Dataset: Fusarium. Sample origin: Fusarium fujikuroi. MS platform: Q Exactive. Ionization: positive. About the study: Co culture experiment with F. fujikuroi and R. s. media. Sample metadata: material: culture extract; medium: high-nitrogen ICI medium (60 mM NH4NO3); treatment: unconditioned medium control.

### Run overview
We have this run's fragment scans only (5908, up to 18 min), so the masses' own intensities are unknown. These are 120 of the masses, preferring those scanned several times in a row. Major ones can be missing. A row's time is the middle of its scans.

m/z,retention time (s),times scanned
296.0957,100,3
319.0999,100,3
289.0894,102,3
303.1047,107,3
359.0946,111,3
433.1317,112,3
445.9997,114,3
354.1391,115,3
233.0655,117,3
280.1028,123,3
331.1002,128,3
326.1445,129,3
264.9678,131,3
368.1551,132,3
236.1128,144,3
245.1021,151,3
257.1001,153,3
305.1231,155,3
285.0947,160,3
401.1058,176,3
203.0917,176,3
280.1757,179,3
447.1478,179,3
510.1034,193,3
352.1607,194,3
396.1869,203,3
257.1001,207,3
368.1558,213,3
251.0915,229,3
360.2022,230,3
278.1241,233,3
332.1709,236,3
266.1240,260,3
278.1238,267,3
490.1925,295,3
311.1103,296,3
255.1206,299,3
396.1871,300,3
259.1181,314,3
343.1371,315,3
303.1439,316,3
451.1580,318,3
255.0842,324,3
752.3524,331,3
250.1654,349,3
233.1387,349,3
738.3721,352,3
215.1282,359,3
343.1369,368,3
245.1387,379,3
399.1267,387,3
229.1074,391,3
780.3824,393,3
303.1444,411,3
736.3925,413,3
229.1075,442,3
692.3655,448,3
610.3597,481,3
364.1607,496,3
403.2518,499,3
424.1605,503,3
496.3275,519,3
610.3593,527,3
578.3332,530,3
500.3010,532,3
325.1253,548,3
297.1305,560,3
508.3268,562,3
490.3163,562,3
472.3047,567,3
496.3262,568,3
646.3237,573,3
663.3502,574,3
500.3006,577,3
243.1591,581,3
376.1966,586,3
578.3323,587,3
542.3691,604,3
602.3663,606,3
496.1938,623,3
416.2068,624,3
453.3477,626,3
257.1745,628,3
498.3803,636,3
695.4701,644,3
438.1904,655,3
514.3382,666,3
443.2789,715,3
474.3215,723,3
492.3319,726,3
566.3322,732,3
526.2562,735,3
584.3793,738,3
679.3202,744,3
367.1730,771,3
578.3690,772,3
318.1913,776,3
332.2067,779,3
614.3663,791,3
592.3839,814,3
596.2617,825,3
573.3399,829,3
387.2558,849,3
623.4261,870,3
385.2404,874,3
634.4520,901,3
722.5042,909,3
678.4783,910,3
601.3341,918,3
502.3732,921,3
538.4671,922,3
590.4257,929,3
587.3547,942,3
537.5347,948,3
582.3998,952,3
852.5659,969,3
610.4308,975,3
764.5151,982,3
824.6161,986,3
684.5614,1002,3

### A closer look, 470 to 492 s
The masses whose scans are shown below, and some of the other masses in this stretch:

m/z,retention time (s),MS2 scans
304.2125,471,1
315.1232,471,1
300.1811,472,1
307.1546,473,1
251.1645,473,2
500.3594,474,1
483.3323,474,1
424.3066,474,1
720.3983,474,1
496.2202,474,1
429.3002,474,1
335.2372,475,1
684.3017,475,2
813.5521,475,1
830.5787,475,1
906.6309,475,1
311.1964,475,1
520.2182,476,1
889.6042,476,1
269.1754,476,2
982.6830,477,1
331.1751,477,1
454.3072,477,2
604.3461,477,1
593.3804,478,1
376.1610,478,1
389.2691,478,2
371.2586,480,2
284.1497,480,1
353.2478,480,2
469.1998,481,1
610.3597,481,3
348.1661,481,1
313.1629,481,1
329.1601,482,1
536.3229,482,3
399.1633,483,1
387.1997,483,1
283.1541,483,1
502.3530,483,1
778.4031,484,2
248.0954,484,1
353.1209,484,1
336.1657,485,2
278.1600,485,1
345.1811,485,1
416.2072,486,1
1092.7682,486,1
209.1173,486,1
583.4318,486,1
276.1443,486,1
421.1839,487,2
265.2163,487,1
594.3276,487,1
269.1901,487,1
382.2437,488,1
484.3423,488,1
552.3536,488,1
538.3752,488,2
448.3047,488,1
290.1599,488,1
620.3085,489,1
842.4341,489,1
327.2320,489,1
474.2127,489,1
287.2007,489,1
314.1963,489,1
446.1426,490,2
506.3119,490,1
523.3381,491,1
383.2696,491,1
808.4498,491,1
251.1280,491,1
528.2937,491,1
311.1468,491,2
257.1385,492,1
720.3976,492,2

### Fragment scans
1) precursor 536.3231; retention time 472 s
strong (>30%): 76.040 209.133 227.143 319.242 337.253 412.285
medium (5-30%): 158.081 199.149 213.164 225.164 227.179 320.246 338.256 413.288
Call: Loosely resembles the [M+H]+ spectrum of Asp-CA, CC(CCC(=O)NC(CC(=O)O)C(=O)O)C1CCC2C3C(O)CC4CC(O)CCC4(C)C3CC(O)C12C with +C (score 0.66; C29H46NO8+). Low-mass fragments fit 76.040 C2H6NO2+.

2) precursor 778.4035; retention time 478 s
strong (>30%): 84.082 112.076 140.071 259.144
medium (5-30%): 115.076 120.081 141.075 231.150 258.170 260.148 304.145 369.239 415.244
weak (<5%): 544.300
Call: Low-mass fragments fit 120.081 C8H10N+, 112.076 C6H10NO+, 84.082 C5H10N+. Commonly read as 84.082 (lysine or pipecolate immonium), though other structures fit.

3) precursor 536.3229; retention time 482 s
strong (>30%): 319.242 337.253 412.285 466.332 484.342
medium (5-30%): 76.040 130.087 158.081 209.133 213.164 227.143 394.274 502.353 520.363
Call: Low-mass fragments fit 76.040 C2H6NO2+.

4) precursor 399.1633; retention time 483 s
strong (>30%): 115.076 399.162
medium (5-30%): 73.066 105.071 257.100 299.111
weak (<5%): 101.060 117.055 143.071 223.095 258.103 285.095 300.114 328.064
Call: Candidate ion formulas, none certain: C17H28NaO9+ 0.09. Low-mass fragments fit 117.055 C5H9O3+, 105.071 C8H9+, 101.060 C5H9O2+, 73.066 C4H9O+.

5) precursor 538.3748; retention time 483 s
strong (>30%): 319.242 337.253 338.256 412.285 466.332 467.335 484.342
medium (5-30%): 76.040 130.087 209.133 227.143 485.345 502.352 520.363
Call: C30H52NO7+; most likely C30H51NO7 as [M+H]+. No structure assigned. Estimated probability 0.87. Class: Steroids and steroid derivatives.

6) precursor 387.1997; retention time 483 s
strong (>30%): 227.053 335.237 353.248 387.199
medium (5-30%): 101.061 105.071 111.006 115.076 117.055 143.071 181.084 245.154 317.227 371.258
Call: Low-mass fragments fit 117.055 C5H9O3+, 105.071 C8H9+, 101.061 C5H9O2+.

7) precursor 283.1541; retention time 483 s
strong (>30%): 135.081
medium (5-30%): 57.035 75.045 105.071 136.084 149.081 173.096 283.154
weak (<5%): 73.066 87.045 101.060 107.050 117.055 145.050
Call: Fragment formulas: 173.096 C12H13O+, 135.081 C9H11O+, 75.045 C3H7O2+. C15H23O5+; most likely C15H22O5 as [M+H]+. No structure assigned. Estimated probability 0.82.

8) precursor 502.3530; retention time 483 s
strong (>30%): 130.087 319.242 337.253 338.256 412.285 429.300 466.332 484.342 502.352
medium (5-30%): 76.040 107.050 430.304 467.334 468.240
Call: Appears at about the same time as scan 5, and the two masses fit one molecule, C30H51NO7, as [M+H]+ there and [M+H-2H2O]+ here. Going by this scan only: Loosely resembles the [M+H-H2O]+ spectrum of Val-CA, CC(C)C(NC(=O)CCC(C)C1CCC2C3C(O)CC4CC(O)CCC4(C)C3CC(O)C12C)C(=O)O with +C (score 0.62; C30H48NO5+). Neutral losses: 2 H2O to 466.332. Low-mass fragments fit 130.087 C6H12NO2+, 107.050 C7H7O+, 76.040 C2H6NO2+.

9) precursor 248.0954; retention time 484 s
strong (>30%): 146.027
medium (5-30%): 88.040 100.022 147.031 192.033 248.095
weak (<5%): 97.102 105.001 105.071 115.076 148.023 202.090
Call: C10H18NO4S+; most likely C10H17NO4S as [M+H]+. No structure assigned. Estimated probability 0.99. Class: Carboxylic acids and derivatives.

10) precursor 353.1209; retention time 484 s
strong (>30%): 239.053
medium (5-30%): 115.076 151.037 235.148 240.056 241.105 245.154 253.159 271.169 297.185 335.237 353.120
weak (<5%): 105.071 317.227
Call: Fragment formulas: 241.105 C10H18NaO5+, 239.053 C9H12NaO6+, 151.037 C6H8NaO3+, 115.076 C6H11O2+, 105.071 C8H9+. Best ion formula, uncertain: C15H22NaO8+. Estimated probability 0.53.

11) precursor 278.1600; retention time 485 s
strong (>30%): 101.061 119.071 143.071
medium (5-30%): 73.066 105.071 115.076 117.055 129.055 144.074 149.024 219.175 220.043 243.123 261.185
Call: C12H24NO6+; most likely C12H20O6 as [M+NH4]+. No structure assigned. Estimated probability 0.97.

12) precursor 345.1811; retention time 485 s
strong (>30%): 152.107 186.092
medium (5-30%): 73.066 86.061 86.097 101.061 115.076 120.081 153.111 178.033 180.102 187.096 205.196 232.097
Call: C19H25N2O4+; most likely C19H24N2O4 as [M+H]+. No structure assigned. Estimated probability 0.81. Class: Carboxylic acids and derivatives.

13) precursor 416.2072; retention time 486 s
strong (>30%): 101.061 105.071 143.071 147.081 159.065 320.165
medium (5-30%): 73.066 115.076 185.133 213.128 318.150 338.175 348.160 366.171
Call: Tentatively CC=C(C=C(C)C=C(C)C=CC=C(C)C(=O)C1C(=O)NC2(O)CCOC12)C(=O)OC or a related isomer (C23H29NO6, [M+H]+). Estimated probability 0.50.
Possible structures for C23H29NO6 [M+H]+ (probability): CC=C(C=C(C)C=C(C)C=CC=C(C)C(=O)C1C(=O)NC2(O)CCOC12)C(=O)OC (17%); other (83%)

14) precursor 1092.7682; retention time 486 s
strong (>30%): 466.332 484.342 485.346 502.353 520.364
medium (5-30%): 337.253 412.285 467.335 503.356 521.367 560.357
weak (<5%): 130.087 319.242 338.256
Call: C60H106N3O14+; most likely C30H51NO7 as [2M+NH4]+. No structure assigned. Another ion of the same compound would help confirm this. Estimated probability 0.76.

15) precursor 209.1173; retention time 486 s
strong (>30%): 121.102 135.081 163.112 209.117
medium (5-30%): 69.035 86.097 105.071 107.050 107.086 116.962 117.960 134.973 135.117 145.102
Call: Neutral losses: CH2O2 to 163.112, CH2O2 + H2O to 145.102, C2H2O3 to 135.117. Low-mass fragments fit 135.117 C10H15+, 121.102 C9H13+, 107.086 C8H11+, 107.050 C7H7O+, 86.097 C5H12N+. Commonly read as 86.097 (leucine or isoleucine immonium), though other structures fit.

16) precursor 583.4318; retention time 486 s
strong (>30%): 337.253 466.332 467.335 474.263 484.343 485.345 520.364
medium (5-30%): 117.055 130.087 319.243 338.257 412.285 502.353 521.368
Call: Low-mass fragments fit 130.087 C6H12NO2+, 117.055 C5H9O3+.

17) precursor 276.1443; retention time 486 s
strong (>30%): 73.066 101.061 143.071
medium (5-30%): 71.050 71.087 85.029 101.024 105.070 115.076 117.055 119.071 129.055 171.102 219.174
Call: Fragments: 101.061 C5H9O2+, 73.066 C4H9O+. C12H22NO6+; most likely C12H18O6 as [M+NH4]+. No structure assigned. Estimated probability 0.82.

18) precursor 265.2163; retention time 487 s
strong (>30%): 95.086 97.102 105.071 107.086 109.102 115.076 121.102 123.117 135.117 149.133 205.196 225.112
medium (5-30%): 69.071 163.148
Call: Ion formula C17H29O2+; adduct and structure open. Estimated probability 0.98.

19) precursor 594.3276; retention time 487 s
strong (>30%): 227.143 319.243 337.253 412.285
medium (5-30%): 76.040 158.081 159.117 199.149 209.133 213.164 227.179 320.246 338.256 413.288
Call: Low-mass fragments fit 159.117 C12H15+, 76.040 C2H6NO2+.

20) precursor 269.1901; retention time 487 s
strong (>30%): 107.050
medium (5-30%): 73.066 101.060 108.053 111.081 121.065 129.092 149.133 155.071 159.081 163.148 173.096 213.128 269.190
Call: Ion formula C19H25O+; adduct and structure open. Estimated probability 0.99.

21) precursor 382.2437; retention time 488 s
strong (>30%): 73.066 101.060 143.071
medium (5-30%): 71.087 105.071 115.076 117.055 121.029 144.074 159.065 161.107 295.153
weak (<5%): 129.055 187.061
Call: Candidate ion formulas, none certain: C17H36NO8+ 0.60. If right, neutral C17H32O8, [M+NH4]+. Low-mass fragments fit 115.076 C6H11O2+, 105.071 C8H9+, 101.060 C5H9O2+, 73.066 C4H9O+, 71.087 C5H11+.

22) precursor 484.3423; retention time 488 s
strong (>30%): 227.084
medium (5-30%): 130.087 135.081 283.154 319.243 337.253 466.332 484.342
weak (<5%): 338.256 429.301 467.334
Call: Neutral losses: H2O to 466.332. Low-mass fragments fit 130.087 C6H12NO2+.

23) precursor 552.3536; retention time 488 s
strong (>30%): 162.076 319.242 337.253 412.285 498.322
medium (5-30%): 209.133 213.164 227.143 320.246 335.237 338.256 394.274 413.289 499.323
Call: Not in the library, but it fragments like Val-CA (CC(C)C(NC(=O)CCC(C)C1CCC2C3C(O)CC4CC(O)CCC4(C)C3CC(O)C12C)C(=O)O) offset by +43.9898 = +CO2. Ion C30H50NO8+, neutral C30H49NO8. The scaffold is a hypothesis.

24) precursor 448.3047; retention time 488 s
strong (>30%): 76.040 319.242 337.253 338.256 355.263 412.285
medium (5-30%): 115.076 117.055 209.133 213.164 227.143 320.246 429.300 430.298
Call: Ion formula C26H42NO5+; adduct and structure open. Estimated probability 1.00.

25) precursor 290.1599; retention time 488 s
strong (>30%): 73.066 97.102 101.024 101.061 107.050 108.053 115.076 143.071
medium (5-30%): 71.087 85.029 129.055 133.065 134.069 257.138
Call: C13H24NO6+; most likely C13H20O6 as [M+NH4]+. No structure assigned. Estimated probability 0.82.

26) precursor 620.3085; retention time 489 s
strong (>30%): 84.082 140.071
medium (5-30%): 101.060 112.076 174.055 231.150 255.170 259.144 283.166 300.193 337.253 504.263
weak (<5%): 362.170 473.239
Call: Low-mass fragments fit 112.076 C6H10NO+, 101.060 C5H9O2+, 84.082 C5H10N+. Commonly read as 84.082 (lysine or pipecolate immonium), though other structures fit.

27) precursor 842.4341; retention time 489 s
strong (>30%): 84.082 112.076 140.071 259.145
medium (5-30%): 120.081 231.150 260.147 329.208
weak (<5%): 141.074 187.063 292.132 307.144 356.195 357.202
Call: Low-mass fragments fit 120.081 C8H10N+, 112.076 C6H10NO+, 84.082 C5H10N+. Commonly read as 84.082 (lysine or pipecolate immonium), though other structures fit.

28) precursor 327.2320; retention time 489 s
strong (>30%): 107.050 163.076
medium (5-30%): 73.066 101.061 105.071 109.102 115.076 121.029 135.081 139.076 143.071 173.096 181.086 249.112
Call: Assigned ions: 163.076 C10H11O2+, 107.050 C7H7O+. Best ion formula, uncertain: C22H31O2+. Estimated probability 0.81.

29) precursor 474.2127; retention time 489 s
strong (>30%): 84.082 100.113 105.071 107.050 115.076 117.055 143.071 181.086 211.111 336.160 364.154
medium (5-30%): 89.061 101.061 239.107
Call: Fragments: 364.154 C22H22NO4+, 117.055 C5H9O3+, 115.076 C6H11O2+, 107.050 C7H7O+, 105.071 C8H9+, 100.113 C6H14N+. C25H32NO8+; most likely C25H31NO8 as [M+H]+. No structure assigned. Estimated probability 0.81.

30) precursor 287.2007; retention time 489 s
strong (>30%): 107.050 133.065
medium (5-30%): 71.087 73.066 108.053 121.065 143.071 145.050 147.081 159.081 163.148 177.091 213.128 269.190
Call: C19H27O2+; most likely C19H26O2 as [M+H]+. No structure assigned. Estimated probability 0.88.

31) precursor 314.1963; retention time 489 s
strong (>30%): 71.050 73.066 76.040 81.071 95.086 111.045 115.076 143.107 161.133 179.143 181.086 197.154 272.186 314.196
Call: Best ion formula, uncertain: C16H28NO5+. Estimated probability 0.82.

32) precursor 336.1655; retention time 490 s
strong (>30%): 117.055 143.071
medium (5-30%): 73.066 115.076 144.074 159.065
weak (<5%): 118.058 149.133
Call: Fragments: 159.065 C7H11O4+, 117.055 C5H9O3+, 115.076 C6H11O2+, 73.066 C4H9O+. C14H26NO8+; most likely C14H22O8 as [M+NH4]+. No structure assigned. Estimated probability 0.96.

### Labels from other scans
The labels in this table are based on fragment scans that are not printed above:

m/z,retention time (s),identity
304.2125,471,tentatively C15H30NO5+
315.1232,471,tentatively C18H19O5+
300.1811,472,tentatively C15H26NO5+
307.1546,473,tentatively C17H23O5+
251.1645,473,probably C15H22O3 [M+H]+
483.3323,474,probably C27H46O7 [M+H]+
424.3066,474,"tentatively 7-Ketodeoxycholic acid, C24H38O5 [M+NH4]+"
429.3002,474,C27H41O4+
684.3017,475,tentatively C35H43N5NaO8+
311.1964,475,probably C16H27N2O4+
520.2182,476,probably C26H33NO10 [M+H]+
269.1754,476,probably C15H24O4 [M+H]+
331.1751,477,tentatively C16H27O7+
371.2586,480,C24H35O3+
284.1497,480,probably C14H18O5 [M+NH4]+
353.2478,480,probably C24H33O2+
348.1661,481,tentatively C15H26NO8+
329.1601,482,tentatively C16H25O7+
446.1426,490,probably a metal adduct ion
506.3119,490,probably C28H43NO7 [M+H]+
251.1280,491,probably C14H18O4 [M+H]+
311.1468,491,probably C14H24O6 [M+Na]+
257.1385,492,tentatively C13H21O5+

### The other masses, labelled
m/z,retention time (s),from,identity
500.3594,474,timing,probably [M+NH4]+ of the molecule that gives 483.3323 (C27H46O7)
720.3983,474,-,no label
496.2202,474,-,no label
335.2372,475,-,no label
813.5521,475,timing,probably [2M+H]+ of the molecule that gives 424.3066 (tentatively 7-Ketodeoxycholic acid)
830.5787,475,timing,probably [2M+NH4]+ of the molecule that gives 424.3066 (tentatively 7-Ketodeoxycholic acid)
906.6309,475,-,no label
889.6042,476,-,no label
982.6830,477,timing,probably [2M+NH4]+ of the molecule that gives 483.3323 (C27H46O7)
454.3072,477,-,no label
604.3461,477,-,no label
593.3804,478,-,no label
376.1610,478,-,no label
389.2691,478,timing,probably [M+H-H2O]+ of the molecule that gives 424.3066 (tentatively 7-Ketodeoxycholic acid)
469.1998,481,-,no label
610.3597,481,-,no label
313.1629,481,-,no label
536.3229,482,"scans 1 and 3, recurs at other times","no label (perhaps background, or a peak's tail)"
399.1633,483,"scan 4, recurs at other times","no label (perhaps background, or a peak's tail)"
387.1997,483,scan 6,no label
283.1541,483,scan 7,probably C15H22O5 [M+H]+
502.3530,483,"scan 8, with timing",probably [M+H-2H2O]+ of the molecule that gives 538.3752 (C30H51NO7)
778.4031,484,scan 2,no label
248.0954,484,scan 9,probably C10H17NO4S [M+H]+
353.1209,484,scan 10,tentatively C15H22NaO8+
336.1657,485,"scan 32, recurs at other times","probably C14H22O8 [M+NH4]+ (perhaps background, or a peak's tail)"
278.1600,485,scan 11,probably C12H20O6 [M+NH4]+
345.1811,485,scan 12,probably C19H24N2O4 [M+H]+
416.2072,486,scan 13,"tentatively CC=C(C=C(C)C=C(C)C=CC=C(C)C(=O)C1C(=O)NC2(O)CCOC12)C(=O)OC or an isomer, C23H29NO6 [M+H]+"
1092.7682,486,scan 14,probably C30H51NO7 [2M+NH4]+
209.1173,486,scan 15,no label
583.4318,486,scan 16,no label
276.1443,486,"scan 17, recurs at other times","probably C12H18O6 [M+NH4]+ (perhaps background, or a peak's tail)"
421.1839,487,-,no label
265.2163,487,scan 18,C17H29O2+
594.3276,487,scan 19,no label
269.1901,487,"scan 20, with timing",probably [M+H-H2O]+ of the molecule that gives 287.2007 (C19H26O2)
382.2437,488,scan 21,no label
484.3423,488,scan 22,no label
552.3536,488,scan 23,C30H50NO8+
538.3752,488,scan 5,probably C30H51NO7 [M+H]+
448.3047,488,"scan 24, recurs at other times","C26H42NO5+ (perhaps background, or a peak's tail)"
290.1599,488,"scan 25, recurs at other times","probably C13H20O6 [M+NH4]+ (perhaps background, or a peak's tail)"
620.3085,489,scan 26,no label
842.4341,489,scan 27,no label
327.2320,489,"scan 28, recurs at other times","tentatively C22H31O2+ (perhaps background, or a peak's tail)"
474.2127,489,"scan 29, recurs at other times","probably C25H31NO8 [M+H]+ (perhaps background, or a peak's tail)"
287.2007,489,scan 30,probably C19H26O2 [M+H]+
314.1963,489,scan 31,tentatively C16H28NO5+
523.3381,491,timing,probably [M+NH4]+ of the molecule that gives 506.3119 (C28H43NO7)
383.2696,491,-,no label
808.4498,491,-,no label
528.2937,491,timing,probably [M+Na]+ of the molecule that gives 506.3119 (C28H43NO7)
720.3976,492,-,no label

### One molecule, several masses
- At 474 s, 3 masses probably come from one molecule, C27H46O7: 483.3323 [M+H]+, 500.3594 [M+NH4]+ and 982.6830 [2M+NH4]+.
- At 474 s, 4 masses probably come from one molecule, tentatively 7-Ketodeoxycholic acid (C24H38O5): 424.3066 [M+NH4]+, 389.2691 [M+H-H2O]+, 813.5521 [2M+H]+ and 830.5787 [2M+NH4]+.
- At 488 s, 2 masses probably come from one molecule, C30H51NO7: 538.3752 [M+H]+ and 502.3530 [M+H-2H2O]+.
- At 489 s, 2 masses probably come from one molecule, C19H26O2: 287.2007 [M+H]+ and 269.1901 [M+H-H2O]+.
- At 490 s, 3 masses probably come from one molecule, C28H43NO7: 506.3119 [M+H]+, 528.2937 [M+Na]+ and 523.3381 [M+NH4]+.